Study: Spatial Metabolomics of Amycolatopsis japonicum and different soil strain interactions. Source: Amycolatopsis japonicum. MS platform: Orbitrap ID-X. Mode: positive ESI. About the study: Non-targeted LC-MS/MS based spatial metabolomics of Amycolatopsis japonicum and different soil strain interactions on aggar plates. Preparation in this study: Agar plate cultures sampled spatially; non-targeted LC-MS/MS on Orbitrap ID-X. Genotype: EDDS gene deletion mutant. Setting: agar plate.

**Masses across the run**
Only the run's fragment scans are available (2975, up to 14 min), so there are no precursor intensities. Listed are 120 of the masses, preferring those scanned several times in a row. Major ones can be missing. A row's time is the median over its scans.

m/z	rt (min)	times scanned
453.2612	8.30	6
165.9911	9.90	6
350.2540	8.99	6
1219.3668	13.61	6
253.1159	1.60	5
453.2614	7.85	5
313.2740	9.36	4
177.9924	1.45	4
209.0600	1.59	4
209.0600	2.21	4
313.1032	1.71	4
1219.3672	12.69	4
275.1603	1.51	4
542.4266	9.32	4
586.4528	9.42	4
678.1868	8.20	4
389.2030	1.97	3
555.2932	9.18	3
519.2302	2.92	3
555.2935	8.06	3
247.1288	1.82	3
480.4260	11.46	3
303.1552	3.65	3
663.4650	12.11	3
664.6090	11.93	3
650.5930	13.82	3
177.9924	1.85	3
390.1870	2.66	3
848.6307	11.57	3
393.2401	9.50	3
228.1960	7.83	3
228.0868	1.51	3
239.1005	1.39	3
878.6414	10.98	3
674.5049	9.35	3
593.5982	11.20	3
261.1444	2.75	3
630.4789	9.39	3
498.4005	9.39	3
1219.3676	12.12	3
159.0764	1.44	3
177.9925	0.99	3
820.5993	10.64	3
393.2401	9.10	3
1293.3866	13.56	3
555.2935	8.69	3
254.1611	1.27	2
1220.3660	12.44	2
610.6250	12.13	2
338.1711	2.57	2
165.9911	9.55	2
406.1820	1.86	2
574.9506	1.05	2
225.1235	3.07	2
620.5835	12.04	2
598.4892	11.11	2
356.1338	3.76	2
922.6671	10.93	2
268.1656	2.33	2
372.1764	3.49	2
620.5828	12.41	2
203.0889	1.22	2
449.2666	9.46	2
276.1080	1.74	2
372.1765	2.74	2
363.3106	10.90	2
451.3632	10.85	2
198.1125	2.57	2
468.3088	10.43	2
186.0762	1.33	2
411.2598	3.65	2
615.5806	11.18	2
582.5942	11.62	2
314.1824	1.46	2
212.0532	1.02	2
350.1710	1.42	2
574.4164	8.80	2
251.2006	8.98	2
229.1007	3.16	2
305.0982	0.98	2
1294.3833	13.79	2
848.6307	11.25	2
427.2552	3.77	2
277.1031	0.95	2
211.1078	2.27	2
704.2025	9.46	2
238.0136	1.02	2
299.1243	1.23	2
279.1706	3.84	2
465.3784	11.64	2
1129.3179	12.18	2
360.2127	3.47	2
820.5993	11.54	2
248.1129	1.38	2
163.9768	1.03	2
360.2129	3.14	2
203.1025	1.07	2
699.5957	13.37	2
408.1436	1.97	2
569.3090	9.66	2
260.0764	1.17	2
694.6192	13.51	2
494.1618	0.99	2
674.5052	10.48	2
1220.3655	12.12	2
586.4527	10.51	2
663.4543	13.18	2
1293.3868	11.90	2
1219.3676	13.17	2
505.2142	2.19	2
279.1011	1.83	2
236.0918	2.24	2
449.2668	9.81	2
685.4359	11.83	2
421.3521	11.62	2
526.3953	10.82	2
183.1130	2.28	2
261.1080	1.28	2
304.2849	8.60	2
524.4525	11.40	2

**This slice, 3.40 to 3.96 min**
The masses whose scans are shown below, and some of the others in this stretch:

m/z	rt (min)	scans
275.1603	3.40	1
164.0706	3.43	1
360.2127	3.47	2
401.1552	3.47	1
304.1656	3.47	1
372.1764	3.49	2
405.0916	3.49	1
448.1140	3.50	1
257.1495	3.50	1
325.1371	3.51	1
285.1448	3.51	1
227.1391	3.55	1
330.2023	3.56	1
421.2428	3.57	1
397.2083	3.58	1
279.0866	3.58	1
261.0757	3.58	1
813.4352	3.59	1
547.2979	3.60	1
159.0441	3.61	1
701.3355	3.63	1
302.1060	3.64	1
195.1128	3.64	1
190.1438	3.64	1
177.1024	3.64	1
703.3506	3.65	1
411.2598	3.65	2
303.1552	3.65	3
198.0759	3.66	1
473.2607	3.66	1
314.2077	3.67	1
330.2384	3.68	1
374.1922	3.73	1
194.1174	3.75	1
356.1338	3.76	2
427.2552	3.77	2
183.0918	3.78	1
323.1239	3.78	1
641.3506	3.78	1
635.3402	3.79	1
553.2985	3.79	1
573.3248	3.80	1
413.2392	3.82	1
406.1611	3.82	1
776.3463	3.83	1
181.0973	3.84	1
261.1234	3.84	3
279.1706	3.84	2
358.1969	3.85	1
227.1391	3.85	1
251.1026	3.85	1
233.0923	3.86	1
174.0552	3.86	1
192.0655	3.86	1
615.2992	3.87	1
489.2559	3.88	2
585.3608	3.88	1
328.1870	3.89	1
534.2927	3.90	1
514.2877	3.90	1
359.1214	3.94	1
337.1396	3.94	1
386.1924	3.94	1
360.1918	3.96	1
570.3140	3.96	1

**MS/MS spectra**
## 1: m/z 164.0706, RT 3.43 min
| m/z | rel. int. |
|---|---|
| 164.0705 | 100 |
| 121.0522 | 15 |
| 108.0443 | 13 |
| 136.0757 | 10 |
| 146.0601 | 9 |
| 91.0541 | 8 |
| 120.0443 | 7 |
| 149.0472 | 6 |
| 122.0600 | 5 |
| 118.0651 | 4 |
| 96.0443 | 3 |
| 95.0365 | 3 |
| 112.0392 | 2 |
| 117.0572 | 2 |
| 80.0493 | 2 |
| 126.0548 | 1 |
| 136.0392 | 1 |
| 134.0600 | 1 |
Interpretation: Ion formula C9H10NO2+; adduct and structure open. (p = 1.00).
Annotated peaks:
80.0493 = C5H6N+ loss of C4H4O2
91.0541 = C7H7+ loss of C2H3NO2
95.0365 = C5H5NO+•
96.0443 = C5H6NO+ loss of C4H4O
108.0443 = C6H6NO+ loss of C3H4O
112.0392 = C5H6NO2+ loss of C4H4
117.0572 = C8H7N+•
118.0651 = C8H8N+ loss of CH2O2
120.0443 = C7H6NO+ loss of C2H4O
121.0522 = C7H7NO+•
122.0600 = C7H8NO+ loss of C2H2O
126.0548 = C6H8NO2+ loss of C3H2
134.0600 = C8H8NO+ loss of CH2O
136.0392 = C7H6NO2+ loss of C2H4
136.0757 = C8H10NO+ loss of CO
146.0601 = C9H8NO+ loss of H2O
149.0472 = C8H7NO2+•
164.0705 = C9H10NO2+ (precursor)

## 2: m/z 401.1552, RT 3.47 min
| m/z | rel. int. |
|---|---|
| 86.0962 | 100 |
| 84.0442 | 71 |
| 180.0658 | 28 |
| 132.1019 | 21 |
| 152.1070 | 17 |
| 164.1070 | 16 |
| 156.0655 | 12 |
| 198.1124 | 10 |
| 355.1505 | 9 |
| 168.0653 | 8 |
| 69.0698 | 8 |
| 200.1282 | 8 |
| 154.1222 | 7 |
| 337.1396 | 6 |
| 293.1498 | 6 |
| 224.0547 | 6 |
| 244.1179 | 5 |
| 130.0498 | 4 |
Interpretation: Ion formula probably C17H25N2O9+. (p = 0.64).
Annotated peaks:
69.0698 = C5H9+
84.0442 = C4H6NO+
86.0962 = C5H12N+
130.0498 = C5H8NO3+
132.1019 = C6H14NO2+
152.1070 = C9H14NO+
154.1222 = C9H16NO+
156.0655 = C7H10NO3+
164.1070 = C10H14NO+
168.0653 = C8H10NO3+
180.0658 = C9H10NO3+
198.1124 = C10H16NO3+
200.1282 = C10H18NO3+
224.0547 = C10H10NO5+ loss of C7H15NO4
244.1179 = C11H18NO5+ loss of C6H7NO4
293.1498 = C15H21N2O4+ loss of C2H4O5
337.1396 = C16H21N2O6+ loss of CH2O2 + H2O
355.1505 = C16H23N2O7+ loss of CH2O2

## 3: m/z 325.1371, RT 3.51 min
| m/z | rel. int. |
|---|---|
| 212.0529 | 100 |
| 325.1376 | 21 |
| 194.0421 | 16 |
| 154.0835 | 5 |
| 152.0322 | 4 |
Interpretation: Likely formula C13H22N2O6 ([M+Na]+, ion C13H22N2NaO6+). (p = 0.99). Likely class: Carboxylic acids and derivatives.
Annotated peaks:
152.0322 = C5H7NNaO3+ loss of C8H15NO3
154.0835 = C6H13NNaO2+ loss of C7H9NO4
194.0421 = C7H9NNaO4+ loss of C6H13NO2
212.0529 = C7H11NNaO5+ loss of C6H11NO
325.1376 = C13H22N2NaO6+ (precursor)

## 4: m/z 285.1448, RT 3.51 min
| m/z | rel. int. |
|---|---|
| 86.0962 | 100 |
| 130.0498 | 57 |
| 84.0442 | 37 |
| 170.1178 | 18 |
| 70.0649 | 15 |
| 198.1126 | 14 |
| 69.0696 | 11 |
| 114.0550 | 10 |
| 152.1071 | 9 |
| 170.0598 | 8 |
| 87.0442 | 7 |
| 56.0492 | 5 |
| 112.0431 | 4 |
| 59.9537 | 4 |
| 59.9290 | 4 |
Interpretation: Ion formula C13H21N2O5+; adduct and structure open. (p = 0.93).
Annotated peaks:
56.0492 = C3H6N+
69.0696 = C5H9+
70.0649 = C4H8N+
84.0442 = C4H6NO+
86.0962 = C5H12N+ loss of C8H9NO5
87.0442 = C4H7O2+ loss of C9H14N2O3
114.0550 = C5H8NO2+ loss of C8H13NO3
130.0498 = C5H8NO3+ loss of C8H13NO2
152.1071 = C9H14NO+ loss of C4H7NO4
170.0598 = C11H8NO+
170.1178 = C9H16NO2+ loss of C4H5NO3
198.1126 = C10H16NO3+ loss of C3H5NO2
Structure candidates for C13H22N2O6 [M+H-H2O]+, most likely first:
CC(=O)NC(CCC(=O)NC(CC(C)C)C(=O)O)C(=O)O (in silico), p=16%
something else, p=84%

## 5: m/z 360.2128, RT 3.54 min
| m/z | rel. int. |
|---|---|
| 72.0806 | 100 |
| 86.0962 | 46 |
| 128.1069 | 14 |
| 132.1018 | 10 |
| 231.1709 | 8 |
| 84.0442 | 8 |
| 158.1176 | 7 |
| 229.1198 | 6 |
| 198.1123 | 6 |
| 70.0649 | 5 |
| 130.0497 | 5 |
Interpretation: Likely formula C16H29N3O6 ([M+H]+, ion C16H30N3O6+). (p = 0.97).
Annotated peaks:
70.0649 = C4H8N+
72.0806 = C4H10N+
84.0442 = C4H6NO+
86.0962 = C5H12N+
128.1069 = C7H14NO+
130.0497 = C5H8NO3+
132.1018 = C6H14NO2+
158.1176 = C8H16NO2+
198.1123 = C10H16NO3+ loss of C6H14N2O3
231.1709 = C11H23N2O3+ loss of C5H7NO3

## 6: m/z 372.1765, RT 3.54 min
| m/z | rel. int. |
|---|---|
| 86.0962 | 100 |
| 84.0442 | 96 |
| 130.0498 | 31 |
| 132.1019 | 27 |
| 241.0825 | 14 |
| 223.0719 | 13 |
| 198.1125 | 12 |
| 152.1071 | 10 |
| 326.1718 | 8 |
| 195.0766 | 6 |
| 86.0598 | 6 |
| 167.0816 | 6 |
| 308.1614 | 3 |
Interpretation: Ion formula C16H26N3O7+; adduct and structure open. (p = 0.97).
Annotated peaks:
84.0442 = C4H6NO+
86.0598 = C4H8NO+
86.0962 = C5H12N+
130.0498 = C5H8NO3+
132.1019 = C6H14NO2+
152.1071 = C9H14NO+
167.0816 = C8H11N2O2+
195.0766 = C9H11N2O3+ loss of C7H15NO4
198.1125 = C10H16NO3+ loss of C6H10N2O4
223.0719 = C10H11N2O4+ loss of C6H15NO3
241.0825 = C10H13N2O5+ loss of C6H13NO2

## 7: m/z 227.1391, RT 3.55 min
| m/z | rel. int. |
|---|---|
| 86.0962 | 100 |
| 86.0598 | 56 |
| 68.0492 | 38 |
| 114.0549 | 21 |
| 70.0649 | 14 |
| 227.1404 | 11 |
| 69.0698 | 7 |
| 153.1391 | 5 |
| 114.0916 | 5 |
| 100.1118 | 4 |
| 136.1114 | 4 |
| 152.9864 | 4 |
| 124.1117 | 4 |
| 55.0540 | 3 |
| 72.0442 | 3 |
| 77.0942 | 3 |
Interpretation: Formula C11H18N2O3, ion [M+H]+. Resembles cyclo(L-Leu-L-4-Hyp) (CC(C)CC1NC(=O)C2CC(O)CN2C1=O) but not peak for peak; possibly an isomer.
Annotated peaks:
68.0492 = C4H6N+ loss of C7H13NO3
69.0698 = C5H9+ loss of C6H10N2O3
70.0649 = C4H8N+ loss of C7H11NO3
72.0442 = C3H6NO+ loss of C8H13NO2
86.0598 = C4H8NO+ loss of C7H11NO2
86.0962 = C5H12N+ loss of C6H7NO3
114.0549 = C5H8NO2+ loss of C6H11NO
114.0916 = C6H12NO+ loss of C5H7NO2
124.1117 = C8H14N+ loss of C3H5NO3
136.1114 = C9H14N+ loss of C2H5NO3
153.1391 = C9H17N2+ loss of C2H2O3
227.1404 = C11H19N2O3+ (precursor)

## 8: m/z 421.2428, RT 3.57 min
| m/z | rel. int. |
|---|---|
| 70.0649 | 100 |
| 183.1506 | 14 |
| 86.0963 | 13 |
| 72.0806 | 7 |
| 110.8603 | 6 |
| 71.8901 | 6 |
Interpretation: Ion formula probably C19H34N4NaO5+. This ion alone may not settle the call. (p = 0.59).
Annotated peaks:
70.0649 = C4H8N+
72.0806 = C4H10N+
86.0963 = C5H12N+

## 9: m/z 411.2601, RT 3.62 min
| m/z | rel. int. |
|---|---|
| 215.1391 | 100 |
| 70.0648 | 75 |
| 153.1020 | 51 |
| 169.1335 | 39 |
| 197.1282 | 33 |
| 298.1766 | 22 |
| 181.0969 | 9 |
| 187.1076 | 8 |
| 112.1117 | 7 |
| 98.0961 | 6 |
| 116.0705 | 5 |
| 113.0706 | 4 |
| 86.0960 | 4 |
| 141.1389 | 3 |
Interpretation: Likely formula C20H34N4O5 ([M+H]+, ion C20H35N4O5+). (p = 0.98). Likely class: Polypeptides.
Annotated peaks:
70.0648 = C4H8N+
98.0961 = C6H12N+
112.1117 = C7H14N+
113.0706 = C5H9N2O+
116.0705 = C5H10NO2+
153.1020 = C8H13N2O+
169.1335 = C9H17N2O+
181.0969 = C9H13N2O2+
187.1076 = C8H15N2O3+
197.1282 = C10H17N2O2+
215.1391 = C10H19N2O3+ loss of C10H16N2O2
298.1766 = C14H24N3O4+ loss of C6H11NO

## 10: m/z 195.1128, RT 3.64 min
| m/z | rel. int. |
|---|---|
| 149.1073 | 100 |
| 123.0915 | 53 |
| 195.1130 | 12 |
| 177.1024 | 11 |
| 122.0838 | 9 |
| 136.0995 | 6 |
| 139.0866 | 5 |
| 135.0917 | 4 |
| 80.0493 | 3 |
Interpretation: Ion formula C10H15N2O2+; adduct and structure open. (p = 1.00).
Annotated peaks:
123.0915 = C7H11N2+ loss of C3H4O2
135.0917 = C8H11N2+ loss of C2H4O2
139.0866 = C7H11N2O+ loss of C3H4O
149.1073 = C9H13N2+ loss of CH2O2
177.1024 = C10H13N2O+ loss of H2O
195.1130 = C10H15N2O2+ (precursor)

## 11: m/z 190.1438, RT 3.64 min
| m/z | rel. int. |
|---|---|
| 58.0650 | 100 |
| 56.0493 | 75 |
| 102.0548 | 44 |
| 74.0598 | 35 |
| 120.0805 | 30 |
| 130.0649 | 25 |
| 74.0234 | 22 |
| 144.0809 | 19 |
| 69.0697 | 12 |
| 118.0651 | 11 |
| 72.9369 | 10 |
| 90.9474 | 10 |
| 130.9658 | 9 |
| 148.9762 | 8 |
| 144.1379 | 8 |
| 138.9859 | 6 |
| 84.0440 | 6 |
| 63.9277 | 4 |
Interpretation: Likely formula C9H19NO3 ([M+H]+, ion C9H20NO3+). (p = 1.00).
Annotated peaks:
56.0493 = C3H6N+ loss of C6H14O3
58.0650 = C3H8N+ loss of C6H12O3
69.0697 = C5H9+ loss of C4H11NO3
74.0234 = C2H4NO2+ loss of C7H16O
74.0598 = C3H8NO+ loss of C6H12O2
84.0440 = C4H6NO+
102.0548 = C4H8NO2+ loss of C5H12O
120.0805 = C8H10N+
144.1379 = C8H18NO+ loss of CH2O2
Structure candidates for C9H19NO3 [M+H]+, most likely first:
2-amino-4-(3-methylbutoxy)butanoic acid, CC(C)CCOCCC(N)C(=O)O, p=21%
2-amino-4-pentoxybutanoic acid, CCCCCOCCC(N)C(=O)O, p=3%
something else, p=76%

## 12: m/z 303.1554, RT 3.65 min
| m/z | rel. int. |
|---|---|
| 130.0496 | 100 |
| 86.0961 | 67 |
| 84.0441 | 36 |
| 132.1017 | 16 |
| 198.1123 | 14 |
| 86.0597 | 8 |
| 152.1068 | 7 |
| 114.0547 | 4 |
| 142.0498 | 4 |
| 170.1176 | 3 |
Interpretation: Likely formula C13H22N2O6 ([M+H]+, ion C13H23N2O6+). (p = 1.00).
Annotated peaks:
84.0441 = C4H6NO+
86.0597 = C4H8NO+
86.0961 = C5H12N+
114.0547 = C5H8NO2+ loss of C8H15NO4
130.0496 = C5H8NO3+ loss of C8H15NO3
132.1017 = C6H14NO2+ loss of C7H9NO4
152.1068 = C9H14NO+ loss of C4H9NO5
198.1123 = C10H16NO3+ loss of C3H7NO3
Structure candidates for C13H22N2O6 [M+H]+, most likely first:
CC(=O)NC(CCC(=O)NC(CC(C)C)C(=O)O)C(=O)O (in silico), p=19%
something else, p=81%

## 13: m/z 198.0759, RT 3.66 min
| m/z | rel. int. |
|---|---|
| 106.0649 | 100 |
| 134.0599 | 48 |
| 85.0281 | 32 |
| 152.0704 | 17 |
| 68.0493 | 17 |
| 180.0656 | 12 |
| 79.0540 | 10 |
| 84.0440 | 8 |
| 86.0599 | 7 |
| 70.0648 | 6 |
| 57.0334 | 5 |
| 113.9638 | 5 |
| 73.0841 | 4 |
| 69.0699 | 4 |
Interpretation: Likely formula C9H11NO4 ([M+H]+, ion C9H12NO4+). (p = 0.91).
Annotated peaks:
57.0334 = C3H5O+ loss of C6H7NO3
68.0493 = C4H6N+ loss of C5H6O4
70.0648 = C4H8N+ loss of C5H4O4
79.0540 = C6H7+ loss of C3H5NO4
84.0440 = C4H6NO+ loss of C5H6O3
85.0281 = C4H5O2+ loss of C5H7NO2
86.0599 = C4H8NO+ loss of C5H4O3
106.0649 = C7H8N+ loss of C2H4O4
134.0599 = C8H8NO+ loss of CH2O2 + H2O
152.0704 = C8H10NO2+ loss of CH2O2
180.0656 = C9H10NO3+ loss of H2O
Structure candidates for C9H11NO4 [M+H]+, most likely first:
2-pyrrol-1-ylpentanedioic acid, O=C(O)CCC(C(=O)O)n1cccc1, p=18%
something else, p=82%

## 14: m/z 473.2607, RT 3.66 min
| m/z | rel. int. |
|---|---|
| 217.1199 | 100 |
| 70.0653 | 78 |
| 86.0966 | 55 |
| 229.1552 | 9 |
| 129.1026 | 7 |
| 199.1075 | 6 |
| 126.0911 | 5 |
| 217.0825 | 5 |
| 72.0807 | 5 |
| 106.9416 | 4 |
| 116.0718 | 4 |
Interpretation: Ion formula C21H37N4O8+; adduct and structure open. (p = 0.99).
Annotated peaks:
70.0653 = C4H8N+
72.0807 = C4H10N+
86.0966 = C5H12N+
126.0911 = C7H12NO+
129.1026 = C6H13N2O+
199.1075 = C9H15N2O3+
217.0825 = C8H13N2O5+
217.1199 = C12H15N3O+•
229.1552 = C11H21N2O3+

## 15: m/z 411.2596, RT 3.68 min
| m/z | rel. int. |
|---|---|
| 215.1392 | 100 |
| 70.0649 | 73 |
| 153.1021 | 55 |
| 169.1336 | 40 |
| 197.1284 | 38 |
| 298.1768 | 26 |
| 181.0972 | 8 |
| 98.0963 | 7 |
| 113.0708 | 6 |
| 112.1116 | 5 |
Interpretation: Likely formula C20H34N4O5 ([M+H]+, ion C20H35N4O5+). (p = 0.98).
Annotated peaks:
70.0649 = C4H8N+
98.0963 = C6H12N+
112.1116 = C7H14N+
113.0708 = C5H9N2O+
153.1021 = C8H13N2O+
169.1336 = C9H17N2O+
181.0972 = C9H13N2O2+
197.1284 = C10H17N2O2+
215.1392 = C10H19N2O3+ loss of C10H16N2O2

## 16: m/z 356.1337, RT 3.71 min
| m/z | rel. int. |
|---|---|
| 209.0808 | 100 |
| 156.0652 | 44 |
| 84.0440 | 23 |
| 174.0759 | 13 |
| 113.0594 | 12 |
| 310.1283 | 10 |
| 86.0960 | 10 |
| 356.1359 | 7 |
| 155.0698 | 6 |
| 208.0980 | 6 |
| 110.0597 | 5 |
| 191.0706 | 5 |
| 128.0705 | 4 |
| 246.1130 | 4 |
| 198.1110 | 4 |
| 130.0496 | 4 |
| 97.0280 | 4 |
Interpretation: Ion formula C16H22NO8+; adduct and structure open. (p = 0.99).
Annotated peaks:
84.0440 = C4H6NO+
86.0960 = C5H12N+
110.0597 = C6H8NO+
113.0594 = C6H9O2+
128.0705 = C6H10NO2+
155.0698 = C8H11O3+
156.0652 = C7H10NO3+
174.0759 = C7H12NO4+ loss of C9H10O4
191.0706 = C11H11O3+ loss of C5H11NO5
209.0808 = C11H13O4+ loss of C5H9NO4
246.1130 = C14H16NO3+ loss of C2H6O5
310.1283 = C15H20NO6+ loss of CH2O2
356.1359 = C16H22NO8+ (precursor)

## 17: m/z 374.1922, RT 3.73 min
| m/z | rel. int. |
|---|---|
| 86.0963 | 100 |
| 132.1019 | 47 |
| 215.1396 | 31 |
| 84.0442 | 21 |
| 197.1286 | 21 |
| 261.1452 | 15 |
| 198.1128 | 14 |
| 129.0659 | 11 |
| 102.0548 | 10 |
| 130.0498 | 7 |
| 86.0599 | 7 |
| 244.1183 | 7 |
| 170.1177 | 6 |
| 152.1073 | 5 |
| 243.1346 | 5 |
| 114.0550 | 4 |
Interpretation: Likely formula C16H27N3O7 ([M+H]+, ion C16H28N3O7+). (p = 0.97).
Annotated peaks:
84.0442 = C4H6NO+
86.0599 = C4H8NO+
86.0963 = C5H12N+
102.0548 = C4H8NO2+
129.0659 = C5H9N2O2+
130.0498 = C5H8NO3+
132.1019 = C6H14NO2+
152.1073 = C9H14NO+
170.1177 = C9H16NO2+
197.1286 = C10H17N2O2+ loss of C6H11NO5
198.1128 = C10H16NO3+ loss of C6H12N2O4
215.1396 = C10H19N2O3+ loss of C6H9NO4
243.1346 = C11H19N2O4+ loss of C5H9NO3
244.1183 = C11H18NO5+ loss of C5H10N2O2

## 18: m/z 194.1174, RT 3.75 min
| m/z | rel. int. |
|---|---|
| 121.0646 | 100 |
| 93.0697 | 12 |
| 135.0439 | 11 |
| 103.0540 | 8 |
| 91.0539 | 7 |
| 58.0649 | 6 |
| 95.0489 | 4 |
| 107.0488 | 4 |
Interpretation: Ion formula C11H16NO2+; adduct and structure open. (p = 1.00).
Annotated peaks:
58.0649 = C3H8N+ loss of C8H8O2
91.0539 = C7H7+ loss of C4H9NO2
93.0697 = C7H9+ loss of C4H7NO2
95.0489 = C6H7O+ loss of C5H9NO
103.0540 = C8H7+ loss of C3H9NO2
121.0646 = C8H9O+ loss of C3H7NO
135.0439 = C8H7O2+ loss of C3H9N

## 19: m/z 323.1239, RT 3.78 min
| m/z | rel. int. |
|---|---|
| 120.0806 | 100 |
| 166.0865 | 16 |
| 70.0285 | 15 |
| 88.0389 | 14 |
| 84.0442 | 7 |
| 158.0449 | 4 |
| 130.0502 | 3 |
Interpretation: Likely formula C15H18N2O6 ([M+H]+, ion C15H19N2O6+). (p = 0.97).
Annotated peaks:
70.0285 = C3H4NO+
84.0442 = C4H6NO+
88.0389 = C3H6NO2+
120.0806 = C8H10N+
166.0865 = C9H12NO2+ loss of C6H7NO4
Structure candidates for C15H18N2O6 [M+H]+, most likely first:
CC(=O)NC(CC(=O)O)C(=O)NC(Cc1ccccc1)C(=O)O (in silico), p=21%
something else, p=79%

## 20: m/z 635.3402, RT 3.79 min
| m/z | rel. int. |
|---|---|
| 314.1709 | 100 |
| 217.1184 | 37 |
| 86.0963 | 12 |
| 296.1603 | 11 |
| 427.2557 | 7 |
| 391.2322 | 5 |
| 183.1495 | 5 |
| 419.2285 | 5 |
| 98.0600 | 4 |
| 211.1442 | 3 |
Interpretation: Likely formula C30H46N6O9 ([M+H]+, ion C30H47N6O9+). (p = 0.94).
Annotated peaks:
86.0963 = C5H12N+
183.1495 = C10H19N2O+
296.1603 = C14H22N3O4+
314.1709 = C14H24N3O5+
Structure candidates for C30H46N6O9 [M+H]+, most likely first:
CC(C)CC(NC(=O)C1CCCN1C(=O)C1CCC(=O)N1)C(=O)N1CCCC1C(=O)N1CCCC1C(=O)NC(C(=O)O)C(C)O (in silico), p=13%
CCC(C)C(NC(=O)C1CCCN1C(=O)C1CCC(=O)N1)C(=O)N1CCCC1C(=O)N1CCCC1C(=O)NC(C(=O)O)C(C)O (in silico), p=3%
something else, p=84%

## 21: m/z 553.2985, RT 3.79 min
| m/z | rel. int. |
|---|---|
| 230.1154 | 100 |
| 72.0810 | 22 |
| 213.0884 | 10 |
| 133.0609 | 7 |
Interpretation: Ion formula C25H41N6O8+; adduct and structure open. (p = 1.00).
Annotated peaks:
72.0810 = C4H10N+
133.0609 = C4H9N2O3+
213.0884 = C10H9N6+

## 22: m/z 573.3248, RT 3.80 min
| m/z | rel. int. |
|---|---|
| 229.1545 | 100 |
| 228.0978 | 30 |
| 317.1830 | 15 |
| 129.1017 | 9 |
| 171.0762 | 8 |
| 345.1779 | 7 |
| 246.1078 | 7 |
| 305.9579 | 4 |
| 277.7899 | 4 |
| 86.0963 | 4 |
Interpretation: Likely formula C25H44N6O9 ([M+H]+, ion C25H45N6O9+). (p = 0.96).
Annotated peaks:
129.1017 = C6H13N2O+
171.0762 = C7H11N2O3+
228.0978 = C9H14N3O4+
229.1545 = C11H21N2O3+
246.1078 = C9H16N3O5+

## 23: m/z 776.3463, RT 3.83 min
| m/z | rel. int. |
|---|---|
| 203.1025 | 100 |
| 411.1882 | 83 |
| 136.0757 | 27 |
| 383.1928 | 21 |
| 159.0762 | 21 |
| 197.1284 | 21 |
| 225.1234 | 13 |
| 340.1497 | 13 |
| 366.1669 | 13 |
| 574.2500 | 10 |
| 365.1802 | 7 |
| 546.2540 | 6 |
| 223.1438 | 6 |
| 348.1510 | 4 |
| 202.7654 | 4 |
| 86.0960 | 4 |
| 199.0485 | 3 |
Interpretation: Likely formula C35H49N7O13 ([M+H]+, ion C35H50N7O13+). (p = 0.97).
Annotated peaks:
136.0757 = C8H10NO+
159.0762 = C6H11N2O3+
197.1284 = C10H17N2O2+
203.1025 = C8H15N2O4+
223.1438 = C12H19N2O2+
225.1234 = C11H17N2O3+
340.1497 = C15H22N3O6+
348.1510 = C12H22N5O7+
366.1669 = C18H20N7O2+
383.1928 = C17H27N4O6+

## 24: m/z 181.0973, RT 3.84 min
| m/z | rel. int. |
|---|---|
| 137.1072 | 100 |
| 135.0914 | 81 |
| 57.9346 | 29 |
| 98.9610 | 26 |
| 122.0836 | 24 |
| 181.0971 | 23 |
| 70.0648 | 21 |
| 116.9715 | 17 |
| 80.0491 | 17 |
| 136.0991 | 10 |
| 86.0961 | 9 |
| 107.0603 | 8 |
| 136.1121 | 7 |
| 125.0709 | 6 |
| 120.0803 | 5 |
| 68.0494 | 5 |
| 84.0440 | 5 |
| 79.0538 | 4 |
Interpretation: Ion formula C9H13N2O2+; adduct and structure open. (p = 1.00).
Annotated peaks:
68.0494 = C4H6N+ loss of C5H7NO2
70.0648 = C4H8N+ loss of C5H5NO2
79.0538 = C6H7+ loss of C3H6N2O2
80.0491 = C5H6N+ loss of C4H7NO2
84.0440 = C4H6NO+ loss of C5H7NO
107.0603 = C6H7N2+ loss of C3H6O2
120.0803 = C8H10N+ loss of CH3NO2
122.0836 = C7H10N2+•
125.0709 = C6H9N2O+ loss of C3H4O
135.0914 = C8H11N2+ loss of CH2O2
137.1072 = C8H13N2+ loss of CO2
181.0971 = C9H13N2O2+ (precursor)

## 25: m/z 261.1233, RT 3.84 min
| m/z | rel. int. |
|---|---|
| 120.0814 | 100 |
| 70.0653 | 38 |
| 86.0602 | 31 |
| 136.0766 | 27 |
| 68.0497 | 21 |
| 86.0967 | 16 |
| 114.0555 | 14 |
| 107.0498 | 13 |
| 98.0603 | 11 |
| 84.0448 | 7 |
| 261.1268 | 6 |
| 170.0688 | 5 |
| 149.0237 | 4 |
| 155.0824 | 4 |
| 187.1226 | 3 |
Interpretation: Likely formula C14H16N2O3 ([M+H]+, ion C14H17N2O3+). (p = 0.94).
Annotated peaks:
68.0497 = C4H6N+ loss of C10H11NO3
70.0653 = C4H8N+ loss of C10H9NO3
84.0448 = C4H6NO+ loss of C10H11NO2
86.0602 = C4H8NO+ loss of C10H9NO2
86.0967 = C5H12N+ loss of C9H5NO3
98.0603 = C5H8NO+ loss of C9H9NO2
107.0498 = C7H7O+ loss of C7H10N2O2
114.0555 = C5H8NO2+ loss of C9H9NO
120.0814 = C8H10N+ loss of C6H7NO3
149.0237 = C8H5O3+ loss of C6H12N2

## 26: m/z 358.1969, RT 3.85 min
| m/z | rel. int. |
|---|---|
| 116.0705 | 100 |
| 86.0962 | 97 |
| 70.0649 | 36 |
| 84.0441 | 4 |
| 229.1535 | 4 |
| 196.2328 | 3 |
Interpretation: Likely formula C16H27N3O6 ([M+H]+, ion C16H28N3O6+). (p = 0.97).
Annotated peaks:
70.0649 = C4H8N+
84.0441 = C4H6NO+
86.0962 = C5H12N+
116.0705 = C5H10NO2+
229.1535 = C11H21N2O3+ loss of C5H7NO3
Structure candidates for C16H27N3O6 [M+H]+, most likely first:
CCC(C)C(NC(=O)C(CO)NC(C)=O)C(=O)N1CCCC1C(=O)O (in silico), p=12%
something else, p=88%

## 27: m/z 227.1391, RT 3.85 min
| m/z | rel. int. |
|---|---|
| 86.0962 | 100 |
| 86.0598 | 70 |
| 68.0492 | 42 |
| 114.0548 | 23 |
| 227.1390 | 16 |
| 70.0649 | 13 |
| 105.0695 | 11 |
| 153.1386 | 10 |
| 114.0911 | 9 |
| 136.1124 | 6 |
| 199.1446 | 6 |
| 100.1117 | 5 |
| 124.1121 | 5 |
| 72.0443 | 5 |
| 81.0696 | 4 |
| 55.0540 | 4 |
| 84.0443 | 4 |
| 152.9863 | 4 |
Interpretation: [M+H]+ of C11H18N2O3. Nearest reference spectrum cyclo(L-Leu-L-4-Hyp), CC(C)CC1NC(=O)C2CC(O)CN2C1=O; the fit is partial, so an isomer is as likely.
Annotated peaks:
68.0492 = C4H6N+ loss of C7H13NO3
86.0598 = C4H8NO+ loss of C7H11NO2
86.0962 = C5H12N+ loss of C6H7NO3
114.0548 = C5H8NO2+ loss of C6H11NO
114.0911 = C6H12NO+ loss of C5H7NO2
136.1124 = C9H14N+ loss of C2H5NO3
153.1386 = C9H17N2+ loss of C2H2O3
199.1446 = C10H19N2O2+ loss of CO
227.1390 = C11H19N2O3+ (precursor)

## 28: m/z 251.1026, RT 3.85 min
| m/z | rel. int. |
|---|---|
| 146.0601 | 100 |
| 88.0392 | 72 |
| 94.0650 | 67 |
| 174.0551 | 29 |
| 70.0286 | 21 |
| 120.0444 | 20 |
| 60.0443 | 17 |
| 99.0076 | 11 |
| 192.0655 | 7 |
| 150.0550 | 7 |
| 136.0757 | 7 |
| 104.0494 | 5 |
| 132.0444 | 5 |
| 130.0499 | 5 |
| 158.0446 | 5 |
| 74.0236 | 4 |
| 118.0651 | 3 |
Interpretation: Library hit: CC(=O)NC(CC(=O)c1ccccc1N)C(=O)O; C12H14N2O4; [M+H]+.
Annotated peaks:
60.0443 = C2H6NO+ loss of C10H9NO3
70.0286 = C3H4NO+ loss of C9H11NO3
74.0236 = C2H4NO2+ loss of C10H11NO2
88.0392 = C3H6NO2+ loss of C9H9NO2
94.0650 = C6H8N+ (*c1ccccc1N)
99.0076 = C4H3O3+ loss of C8H12N2O
104.0494 = C7H6N+ loss of C5H9NO4
120.0444 = C7H6NO+ (*C(=O)c1ccccc1N)
130.0499 = C5H8NO3+ (*CC(NC(C)=O)C(=O)O)
132.0444 = C8H6NO+ loss of C4H9NO3
136.0757 = C8H10NO+ (*CC(=O)c1ccccc1N)
146.0601 = C9H8NO+ loss of C3H7NO3
150.0550 = C8H8NO2+ loss of C4H7NO2
158.0446 = C6H8NO4+ (*C(=O)CC(NC(C)=O)C(=O)O)
174.0551 = C10H8NO2+ loss of C2H7NO2
192.0655 = C10H10NO3+ (*C(CC(=O)c1ccccc1N)C(=O)O)

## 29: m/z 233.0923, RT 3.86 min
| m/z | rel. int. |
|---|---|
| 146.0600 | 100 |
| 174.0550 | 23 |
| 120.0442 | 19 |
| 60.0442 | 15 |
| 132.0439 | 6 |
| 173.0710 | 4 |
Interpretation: Comes out with scan 28, and the two masses fit one molecule, C12H14N2O4, as [M+H]+ there and [M+H-H2O]+ here. The ion is then C12H13N2O3+.
Annotated peaks:
60.0442 = C2H6NO+ loss of C10H7NO2
120.0442 = C7H6NO+ loss of C5H7NO2
132.0439 = C8H6NO+ loss of C4H7NO2
146.0600 = C9H8NO+ loss of C3H5NO2
174.0550 = C10H8NO2+ loss of C2H5NO

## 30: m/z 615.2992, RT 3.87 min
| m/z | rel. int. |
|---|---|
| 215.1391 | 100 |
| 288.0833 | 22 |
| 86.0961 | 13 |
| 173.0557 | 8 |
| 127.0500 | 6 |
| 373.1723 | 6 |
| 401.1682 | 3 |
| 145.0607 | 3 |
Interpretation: By mass alone: 173.0557 C6H9N2O4+, 127.0500 C5H7N2O2+, 86.0961 C5H12N+. No confident formula. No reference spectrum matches.

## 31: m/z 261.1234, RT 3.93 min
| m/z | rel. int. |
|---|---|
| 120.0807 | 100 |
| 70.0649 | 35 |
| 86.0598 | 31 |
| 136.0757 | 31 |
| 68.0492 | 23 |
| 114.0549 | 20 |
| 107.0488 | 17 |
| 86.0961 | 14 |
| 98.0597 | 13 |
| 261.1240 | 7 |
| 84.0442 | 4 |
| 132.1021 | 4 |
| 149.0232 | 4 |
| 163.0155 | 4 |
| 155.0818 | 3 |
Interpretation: Ion formula C14H17N2O3+; adduct and structure open. (p = 1.00).
Annotated peaks:
68.0492 = C4H6N+ loss of C10H11NO3
70.0649 = C4H8N+ loss of C10H9NO3
84.0442 = C4H6NO+ loss of C10H11NO2
86.0598 = C4H8NO+ loss of C10H9NO2
86.0961 = C5H12N+ loss of C9H5NO3
98.0597 = C5H8NO+ loss of C9H9NO2
107.0488 = C7H7O+ loss of C7H10N2O2
114.0549 = C5H8NO2+ loss of C9H9NO
120.0807 = C8H10N+ loss of C6H7NO3
136.0757 = C8H10NO+ loss of C6H7NO2
261.1240 = C14H17N2O3+ (precursor)

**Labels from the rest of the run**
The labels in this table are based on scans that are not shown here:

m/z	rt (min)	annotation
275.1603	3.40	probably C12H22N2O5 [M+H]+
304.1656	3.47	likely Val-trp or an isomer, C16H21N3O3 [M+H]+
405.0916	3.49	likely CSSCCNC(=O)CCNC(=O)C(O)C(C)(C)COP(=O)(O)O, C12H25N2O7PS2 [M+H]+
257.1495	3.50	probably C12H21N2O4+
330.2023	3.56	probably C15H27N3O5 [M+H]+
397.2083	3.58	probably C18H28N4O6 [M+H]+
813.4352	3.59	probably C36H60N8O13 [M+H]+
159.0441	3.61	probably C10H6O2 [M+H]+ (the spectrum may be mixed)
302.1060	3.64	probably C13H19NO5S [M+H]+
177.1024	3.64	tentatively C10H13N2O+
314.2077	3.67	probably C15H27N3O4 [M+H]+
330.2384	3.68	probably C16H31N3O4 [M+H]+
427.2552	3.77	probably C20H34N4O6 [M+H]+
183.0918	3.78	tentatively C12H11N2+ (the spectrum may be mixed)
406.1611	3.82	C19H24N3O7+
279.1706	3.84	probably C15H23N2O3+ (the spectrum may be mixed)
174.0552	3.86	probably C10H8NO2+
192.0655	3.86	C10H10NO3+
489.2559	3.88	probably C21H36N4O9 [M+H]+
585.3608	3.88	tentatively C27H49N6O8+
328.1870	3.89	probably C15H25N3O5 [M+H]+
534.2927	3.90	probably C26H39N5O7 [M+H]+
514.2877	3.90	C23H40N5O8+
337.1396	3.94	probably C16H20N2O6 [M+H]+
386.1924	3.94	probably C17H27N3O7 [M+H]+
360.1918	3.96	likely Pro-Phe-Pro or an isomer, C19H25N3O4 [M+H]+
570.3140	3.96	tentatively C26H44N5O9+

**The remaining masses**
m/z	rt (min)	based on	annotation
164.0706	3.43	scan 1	C9H10NO2+
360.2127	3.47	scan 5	probably C16H29N3O6 [M+H]+
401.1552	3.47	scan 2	tentatively C17H25N2O9+
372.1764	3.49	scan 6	C16H26N3O7+
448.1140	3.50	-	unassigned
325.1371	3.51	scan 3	probably C13H22N2O6 [M+Na]+
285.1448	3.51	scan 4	C13H21N2O5+
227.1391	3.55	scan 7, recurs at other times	tentatively cyclo(L-Leu-L-4-Hyp) or an isomer, C11H18N2O3 [M+H]+ (perhaps background, or a peak's tail)
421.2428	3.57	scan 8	tentatively C19H34N4NaO5+
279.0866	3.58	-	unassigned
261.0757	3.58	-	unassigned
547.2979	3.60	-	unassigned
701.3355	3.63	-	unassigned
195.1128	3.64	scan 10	C10H15N2O2+
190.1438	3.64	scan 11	probably C9H19NO3 [M+H]+
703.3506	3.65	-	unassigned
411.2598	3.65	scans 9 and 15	probably C20H34N4O5 [M+H]+
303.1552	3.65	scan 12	probably C13H22N2O6 [M+H]+
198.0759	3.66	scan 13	probably C9H11NO4 [M+H]+
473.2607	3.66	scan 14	C21H37N4O8+
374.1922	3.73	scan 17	probably C16H27N3O7 [M+H]+
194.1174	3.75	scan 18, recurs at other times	C11H16NO2+ (perhaps background, or a peak's tail)
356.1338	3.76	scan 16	C16H22NO8+
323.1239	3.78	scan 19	probably C15H18N2O6 [M+H]+
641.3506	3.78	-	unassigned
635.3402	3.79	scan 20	probably C30H46N6O9 [M+H]+
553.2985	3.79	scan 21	C25H41N6O8+
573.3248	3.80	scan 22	probably C25H44N6O9 [M+H]+
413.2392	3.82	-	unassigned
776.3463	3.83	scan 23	probably C35H49N7O13 [M+H]+
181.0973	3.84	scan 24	C9H13N2O2+
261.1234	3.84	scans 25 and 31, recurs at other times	probably C14H16N2O3 [M+H]+ (perhaps background, or a peak's tail)
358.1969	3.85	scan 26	probably C16H27N3O6 [M+H]+
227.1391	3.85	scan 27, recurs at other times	tentatively cyclo(L-Leu-L-4-Hyp) or an isomer, C11H18N2O3 [M+H]+ (perhaps background, or a peak's tail)
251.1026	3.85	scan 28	putatively CC(=O)NC(CC(=O)c1ccccc1N)C(=O)O, C12H14N2O4 [M+H]+
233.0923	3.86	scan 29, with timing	probably [M+H-H2O]+ of the molecule that gives 251.1026 (putatively CC(=O)NC(CC(=O)c1ccccc1N)C(=O)O)
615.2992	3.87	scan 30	unassigned
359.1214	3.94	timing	probably [M+Na]+ of the molecule that gives 337.1396 (C16H20N2O6)

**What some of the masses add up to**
- At 3.85 min, 2 masses probably come from one molecule, putatively CC(=O)NC(CC(=O)c1ccccc1N)C(=O)O (C12H14N2O4): 251.1026 [M+H]+ and 233.0923 [M+H-H2O]+.
- At 3.94 min, 2 masses probably come from one molecule, C16H20N2O6: 337.1396 [M+H]+ and 359.1214 [M+Na]+.